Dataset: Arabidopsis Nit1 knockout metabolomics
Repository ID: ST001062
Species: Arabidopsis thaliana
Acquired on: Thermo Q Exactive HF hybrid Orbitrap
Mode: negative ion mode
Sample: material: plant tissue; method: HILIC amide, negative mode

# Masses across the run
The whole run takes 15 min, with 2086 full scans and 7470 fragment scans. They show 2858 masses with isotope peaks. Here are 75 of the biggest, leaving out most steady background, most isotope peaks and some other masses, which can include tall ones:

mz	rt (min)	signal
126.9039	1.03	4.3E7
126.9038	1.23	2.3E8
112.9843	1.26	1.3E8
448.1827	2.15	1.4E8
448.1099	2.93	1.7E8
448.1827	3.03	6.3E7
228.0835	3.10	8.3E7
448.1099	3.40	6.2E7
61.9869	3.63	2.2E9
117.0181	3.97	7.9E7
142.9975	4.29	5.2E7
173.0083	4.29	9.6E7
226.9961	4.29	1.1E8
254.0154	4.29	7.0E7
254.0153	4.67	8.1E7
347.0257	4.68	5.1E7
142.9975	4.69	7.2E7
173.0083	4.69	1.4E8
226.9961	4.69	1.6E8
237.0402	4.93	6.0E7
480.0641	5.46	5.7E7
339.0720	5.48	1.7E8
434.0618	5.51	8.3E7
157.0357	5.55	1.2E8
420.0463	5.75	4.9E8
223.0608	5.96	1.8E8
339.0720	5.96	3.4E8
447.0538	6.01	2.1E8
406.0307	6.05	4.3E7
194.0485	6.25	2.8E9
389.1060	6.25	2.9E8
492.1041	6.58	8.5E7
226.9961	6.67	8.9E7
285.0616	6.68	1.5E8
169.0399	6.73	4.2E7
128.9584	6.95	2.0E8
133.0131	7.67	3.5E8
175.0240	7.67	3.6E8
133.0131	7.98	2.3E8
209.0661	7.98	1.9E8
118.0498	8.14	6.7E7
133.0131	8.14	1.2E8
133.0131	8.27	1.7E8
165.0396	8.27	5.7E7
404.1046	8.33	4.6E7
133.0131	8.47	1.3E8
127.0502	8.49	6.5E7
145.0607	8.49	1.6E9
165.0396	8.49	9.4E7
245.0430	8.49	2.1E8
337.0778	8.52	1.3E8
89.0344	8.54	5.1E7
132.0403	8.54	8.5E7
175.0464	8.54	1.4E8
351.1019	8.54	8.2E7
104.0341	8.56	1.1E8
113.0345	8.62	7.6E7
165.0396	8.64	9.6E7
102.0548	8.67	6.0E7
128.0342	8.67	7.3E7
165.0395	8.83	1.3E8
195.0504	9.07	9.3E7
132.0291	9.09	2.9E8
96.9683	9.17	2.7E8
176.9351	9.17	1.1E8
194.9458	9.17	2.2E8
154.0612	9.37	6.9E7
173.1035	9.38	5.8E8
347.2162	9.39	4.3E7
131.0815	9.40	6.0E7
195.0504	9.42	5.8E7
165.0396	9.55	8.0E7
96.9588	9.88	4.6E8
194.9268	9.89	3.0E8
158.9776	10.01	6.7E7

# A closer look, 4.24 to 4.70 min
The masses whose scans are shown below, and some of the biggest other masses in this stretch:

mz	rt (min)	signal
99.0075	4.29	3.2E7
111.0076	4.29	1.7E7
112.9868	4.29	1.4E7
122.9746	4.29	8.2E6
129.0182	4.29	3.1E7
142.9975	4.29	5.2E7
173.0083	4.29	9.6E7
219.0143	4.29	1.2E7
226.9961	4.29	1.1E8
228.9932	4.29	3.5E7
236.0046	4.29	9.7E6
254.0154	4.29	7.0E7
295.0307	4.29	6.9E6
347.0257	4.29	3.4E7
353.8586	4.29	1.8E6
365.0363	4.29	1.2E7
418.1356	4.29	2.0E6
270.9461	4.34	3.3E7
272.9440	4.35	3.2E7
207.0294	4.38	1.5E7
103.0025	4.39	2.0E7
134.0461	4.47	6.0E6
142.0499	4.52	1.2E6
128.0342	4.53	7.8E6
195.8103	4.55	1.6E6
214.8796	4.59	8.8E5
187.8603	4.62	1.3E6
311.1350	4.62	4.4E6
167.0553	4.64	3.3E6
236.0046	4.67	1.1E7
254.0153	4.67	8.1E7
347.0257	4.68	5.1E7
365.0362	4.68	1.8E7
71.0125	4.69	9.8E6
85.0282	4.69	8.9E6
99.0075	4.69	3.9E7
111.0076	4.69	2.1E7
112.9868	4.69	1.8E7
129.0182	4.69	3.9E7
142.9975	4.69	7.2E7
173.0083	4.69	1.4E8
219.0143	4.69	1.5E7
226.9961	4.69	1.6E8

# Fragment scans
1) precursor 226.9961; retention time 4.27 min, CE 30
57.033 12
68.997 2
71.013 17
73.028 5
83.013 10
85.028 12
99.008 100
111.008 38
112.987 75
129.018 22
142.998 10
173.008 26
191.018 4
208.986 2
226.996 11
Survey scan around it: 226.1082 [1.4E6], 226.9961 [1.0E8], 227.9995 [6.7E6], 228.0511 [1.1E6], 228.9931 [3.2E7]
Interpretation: Ion C6H8ClO7-, likely [M-H]- of C6H9ClO7; structure open.
Candidates, with the chance of each: O=C1OC(C(O)CO)C2(O)OC12O as [M+Cl]- 8%; 5-[(1S)-1,2-dihydroxyethyl]-4-hydroperoxyoxolane-2,3-dione, O=C1OC(C(O)CO)C(OO)C1=O as [M+Cl]- 7%; 5-[(1S)-1,2-dihydroxyethyl]-3,3-dihydroxyoxolane-2,4-dione, O=C1OC(C(O)CO)C(=O)C1(O)O as [M+Cl]- 6%; O=C(O)C(O)C(O)C(Cl)C(O)C(=O)O as [M-H]- (in silico) 4%; something else 75%
Peaks: 226.996 precursor; 173.008 C6H5O6-; 142.998 C5H3O5-; 129.018 C5H5O4-; 112.987 C4HO4-; 111.008 C5H3O3-; 99.008 C4H3O3-; 85.028 C4H5O2-; 83.013 C4H3O2-; 73.028 C3H5O2-; 71.013 C3H3O2-; 57.033 C3H5O-

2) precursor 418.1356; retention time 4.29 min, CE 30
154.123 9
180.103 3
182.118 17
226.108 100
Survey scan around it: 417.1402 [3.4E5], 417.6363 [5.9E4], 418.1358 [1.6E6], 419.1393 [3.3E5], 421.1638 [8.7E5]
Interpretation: Fragments with one fitting formula: 154.123 C9H16NO-.

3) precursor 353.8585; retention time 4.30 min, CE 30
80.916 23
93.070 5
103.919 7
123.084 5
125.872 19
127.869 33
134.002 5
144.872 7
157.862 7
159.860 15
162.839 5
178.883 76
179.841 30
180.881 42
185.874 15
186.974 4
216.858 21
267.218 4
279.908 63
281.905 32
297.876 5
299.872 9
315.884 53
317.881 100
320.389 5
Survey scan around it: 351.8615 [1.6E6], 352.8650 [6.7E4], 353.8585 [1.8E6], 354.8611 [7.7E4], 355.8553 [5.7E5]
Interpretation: Likely inorganic or metal-containing ion.

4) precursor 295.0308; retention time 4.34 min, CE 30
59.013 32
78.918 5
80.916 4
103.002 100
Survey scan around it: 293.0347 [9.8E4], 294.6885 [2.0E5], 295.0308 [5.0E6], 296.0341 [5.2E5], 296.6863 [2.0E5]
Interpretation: Tentative composition C9H11O11-. A better scan would help confirm this.
Candidates for C9H12O11 [M-H]-, with the chance of each: O=C1OC(O)(CO)C(=O)OC(O)(CO)C(=O)OC1CO 19%; O=COC1OC(OC(C(=O)O)C(=O)O)C(O)C(O)C1O 6%; something else 75%
Peaks: 103.002 C3H3O4-; 59.013 C2H3O2-

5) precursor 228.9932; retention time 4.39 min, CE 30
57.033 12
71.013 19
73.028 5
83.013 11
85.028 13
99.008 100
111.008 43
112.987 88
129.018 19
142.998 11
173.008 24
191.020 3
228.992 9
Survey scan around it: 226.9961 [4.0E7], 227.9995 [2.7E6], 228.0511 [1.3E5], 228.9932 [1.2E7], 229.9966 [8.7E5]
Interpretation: Ion C6H8ClO7-, likely [M-H]- of C6H9ClO7; structure open. The selected precursor is its M+2 isotope peak.

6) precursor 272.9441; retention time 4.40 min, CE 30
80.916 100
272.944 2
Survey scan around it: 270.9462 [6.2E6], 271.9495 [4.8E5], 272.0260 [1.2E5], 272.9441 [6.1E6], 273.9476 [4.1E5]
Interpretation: Likely inorganic or metal-containing ion. A better scan would help confirm this.

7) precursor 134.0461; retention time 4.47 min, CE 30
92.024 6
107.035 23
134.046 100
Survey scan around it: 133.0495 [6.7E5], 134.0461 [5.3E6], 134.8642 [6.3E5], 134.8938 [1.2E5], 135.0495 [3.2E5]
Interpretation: [M-H]- of C5H5N5, probably Adenine, Nc1nc[nH]c2ncnc1-2. A better scan would help confirm this.
Candidates for C5H5N5 [M-H]-, with the chance of each: Adenine, Nc1nc[nH]c2ncnc1-2 71%; 1,6-dihydroimidazo[4,5-e][1,2,4]triazepine, C1=NNC=Nc2nc[nH]c21 7%; something else 22%
Peaks: 134.046 precursor; 107.035 C4H3N4-; 92.024 C4H2N3-

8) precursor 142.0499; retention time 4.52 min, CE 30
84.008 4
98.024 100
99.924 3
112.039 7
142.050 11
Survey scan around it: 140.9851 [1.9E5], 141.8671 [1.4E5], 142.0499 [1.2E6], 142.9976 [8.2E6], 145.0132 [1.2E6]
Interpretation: Ion C6H8NO3-, likely [M-H]- of C6H9NO3; structure open.
Peaks: 142.050 precursor; 112.039 C5H6NO2-; 98.024 C4H4NO2-; 84.008 C3H2NO2-

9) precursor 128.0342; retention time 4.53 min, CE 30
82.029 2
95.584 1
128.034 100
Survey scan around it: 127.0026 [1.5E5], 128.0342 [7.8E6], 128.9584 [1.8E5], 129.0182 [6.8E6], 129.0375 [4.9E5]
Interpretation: Tentative composition C5H6NO3-. A better scan would help confirm this.
Peaks: 128.034 precursor; 82.029 C4H4NO-

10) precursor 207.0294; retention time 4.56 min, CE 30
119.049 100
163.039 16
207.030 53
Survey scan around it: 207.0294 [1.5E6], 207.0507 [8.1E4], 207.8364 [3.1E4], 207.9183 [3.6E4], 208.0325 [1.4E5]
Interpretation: Ion C10H7O5-, likely [M-H]- of C10H8O5; structure open.
Candidates for C10H8O5 [M-H]-, with the chance of each: 4-(2-carboxyethenyl)-2-hydroxybenzoic acid, O=C(O)C=Cc1ccc(C(=O)O)c(O)c1 8%; 5-[(E)-2-carboxyethenyl]-2-hydroxybenzoic acid, O=C(O)C=Cc1ccc(O)c(C(=O)O)c1 4%; 2-(4-hydroxy-3-oxo-1H-2-benzofuran-1-yl)acetic acid, O=C(O)CC1OC(=O)c2c(O)cccc21 4%; something else 84%
Peaks: 207.030 precursor; 163.039 C9H7O3-; 119.049 C8H7O-

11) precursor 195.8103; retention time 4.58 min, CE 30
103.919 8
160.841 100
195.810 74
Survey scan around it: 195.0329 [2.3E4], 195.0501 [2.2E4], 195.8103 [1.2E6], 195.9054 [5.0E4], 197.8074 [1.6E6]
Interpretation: Likely inorganic or metal-containing ion.

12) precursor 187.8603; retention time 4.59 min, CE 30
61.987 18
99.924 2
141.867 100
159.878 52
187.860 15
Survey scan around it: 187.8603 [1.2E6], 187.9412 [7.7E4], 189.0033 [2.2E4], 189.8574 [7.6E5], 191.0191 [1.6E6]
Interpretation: Likely inorganic or metal-containing ion.

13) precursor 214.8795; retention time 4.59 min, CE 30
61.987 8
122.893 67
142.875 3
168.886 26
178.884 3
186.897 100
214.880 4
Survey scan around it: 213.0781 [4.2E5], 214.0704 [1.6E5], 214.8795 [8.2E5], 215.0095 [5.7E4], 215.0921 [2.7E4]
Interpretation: Likely inorganic or metal-containing ion.

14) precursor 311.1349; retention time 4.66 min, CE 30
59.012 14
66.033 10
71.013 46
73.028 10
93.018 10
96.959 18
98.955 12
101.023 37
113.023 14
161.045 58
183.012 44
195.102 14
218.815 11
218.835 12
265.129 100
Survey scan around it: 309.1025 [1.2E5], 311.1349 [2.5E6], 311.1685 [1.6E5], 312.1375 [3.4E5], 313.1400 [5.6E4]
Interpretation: Ion formula C12H23O9-; adduct and structure open.
Peaks: 195.102 C11H15O3-; 183.012 C4H7O8-; 161.045 C6H9O5-; 113.023 C5H5O3-; 101.023 C4H5O3-; 93.018 C2H5O4-; 73.028 C3H5O2-; 71.013 C3H3O2-; 59.012 C2H3O2-

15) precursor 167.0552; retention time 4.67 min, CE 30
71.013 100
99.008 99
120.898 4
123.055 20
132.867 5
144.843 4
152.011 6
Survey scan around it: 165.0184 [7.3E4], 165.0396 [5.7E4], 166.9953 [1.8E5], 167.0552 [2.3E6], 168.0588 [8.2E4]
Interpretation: Tentative formulas, best first: C5H11O6-, score 0.65. Top candidate: [M-H]- of C5H12O6. Assuming C5H11O6-: assigned product ions: 99.008 C4H3O3-, 71.013 C3H3O2-.

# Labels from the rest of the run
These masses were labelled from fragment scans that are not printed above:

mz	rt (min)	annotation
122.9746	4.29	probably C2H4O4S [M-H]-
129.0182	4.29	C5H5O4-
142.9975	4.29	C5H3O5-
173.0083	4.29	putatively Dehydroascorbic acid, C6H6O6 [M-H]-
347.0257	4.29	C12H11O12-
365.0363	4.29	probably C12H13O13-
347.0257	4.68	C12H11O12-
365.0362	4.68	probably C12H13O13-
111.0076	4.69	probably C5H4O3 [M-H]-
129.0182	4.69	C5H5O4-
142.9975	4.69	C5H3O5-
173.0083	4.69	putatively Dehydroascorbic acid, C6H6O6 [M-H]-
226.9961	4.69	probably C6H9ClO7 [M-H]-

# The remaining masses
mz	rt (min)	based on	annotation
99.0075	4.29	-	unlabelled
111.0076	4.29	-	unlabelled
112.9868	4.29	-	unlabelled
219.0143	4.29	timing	probably [M+HCOO]- of the molecule that gives 173.0083 (putatively Dehydroascorbic acid)
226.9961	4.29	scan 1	probably C6H9ClO7 [M-H]-
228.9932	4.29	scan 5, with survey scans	probably an isotope peak of 226.9961
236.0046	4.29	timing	probably [M+NO3]- of the molecule that gives 173.0083 (putatively Dehydroascorbic acid)
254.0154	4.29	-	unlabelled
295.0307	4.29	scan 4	tentatively C9H11O11-
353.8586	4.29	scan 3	probably an inorganic or metal-containing ion
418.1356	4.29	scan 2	unlabelled
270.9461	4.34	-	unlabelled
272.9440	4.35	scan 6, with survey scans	probably an isotope peak of 270.9461
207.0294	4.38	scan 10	probably C10H8O5 [M-H]-
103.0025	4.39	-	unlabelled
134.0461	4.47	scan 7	likely Adenine, C5H5N5 [M-H]-
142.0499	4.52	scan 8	probably C6H9NO3 [M-H]-
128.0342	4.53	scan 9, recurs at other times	tentatively C5H6NO3- (perhaps background, or a peak's tail)
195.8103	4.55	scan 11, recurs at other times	probably an inorganic or metal-containing ion (perhaps background, or a peak's tail)
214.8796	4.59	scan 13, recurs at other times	probably an inorganic or metal-containing ion (perhaps background, or a peak's tail)
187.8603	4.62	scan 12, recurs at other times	probably an inorganic or metal-containing ion (perhaps background, or a peak's tail)
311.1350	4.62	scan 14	C12H23O9-
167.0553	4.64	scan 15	unlabelled
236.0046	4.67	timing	probably [M+NO3]- of the molecule that gives 173.0083 (putatively Dehydroascorbic acid)
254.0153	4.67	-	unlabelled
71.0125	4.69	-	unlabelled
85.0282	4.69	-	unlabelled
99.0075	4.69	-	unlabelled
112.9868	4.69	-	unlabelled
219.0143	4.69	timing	probably [M+HCOO]- of the molecule that gives 173.0083 (putatively Dehydroascorbic acid)

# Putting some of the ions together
- At 4.29 min, 3 masses probably come from one molecule, putatively Dehydroascorbic acid (C6H6O6): 173.0083 [M-H]-, 219.0143 [M+HCOO]- and 236.0046 [M+NO3]-.
- At 4.69 min, 3 masses probably come from one molecule, putatively Dehydroascorbic acid (C6H6O6): 173.0083 [M-H]-, 219.0143 [M+HCOO]- and 236.0046 [M+NO3]-.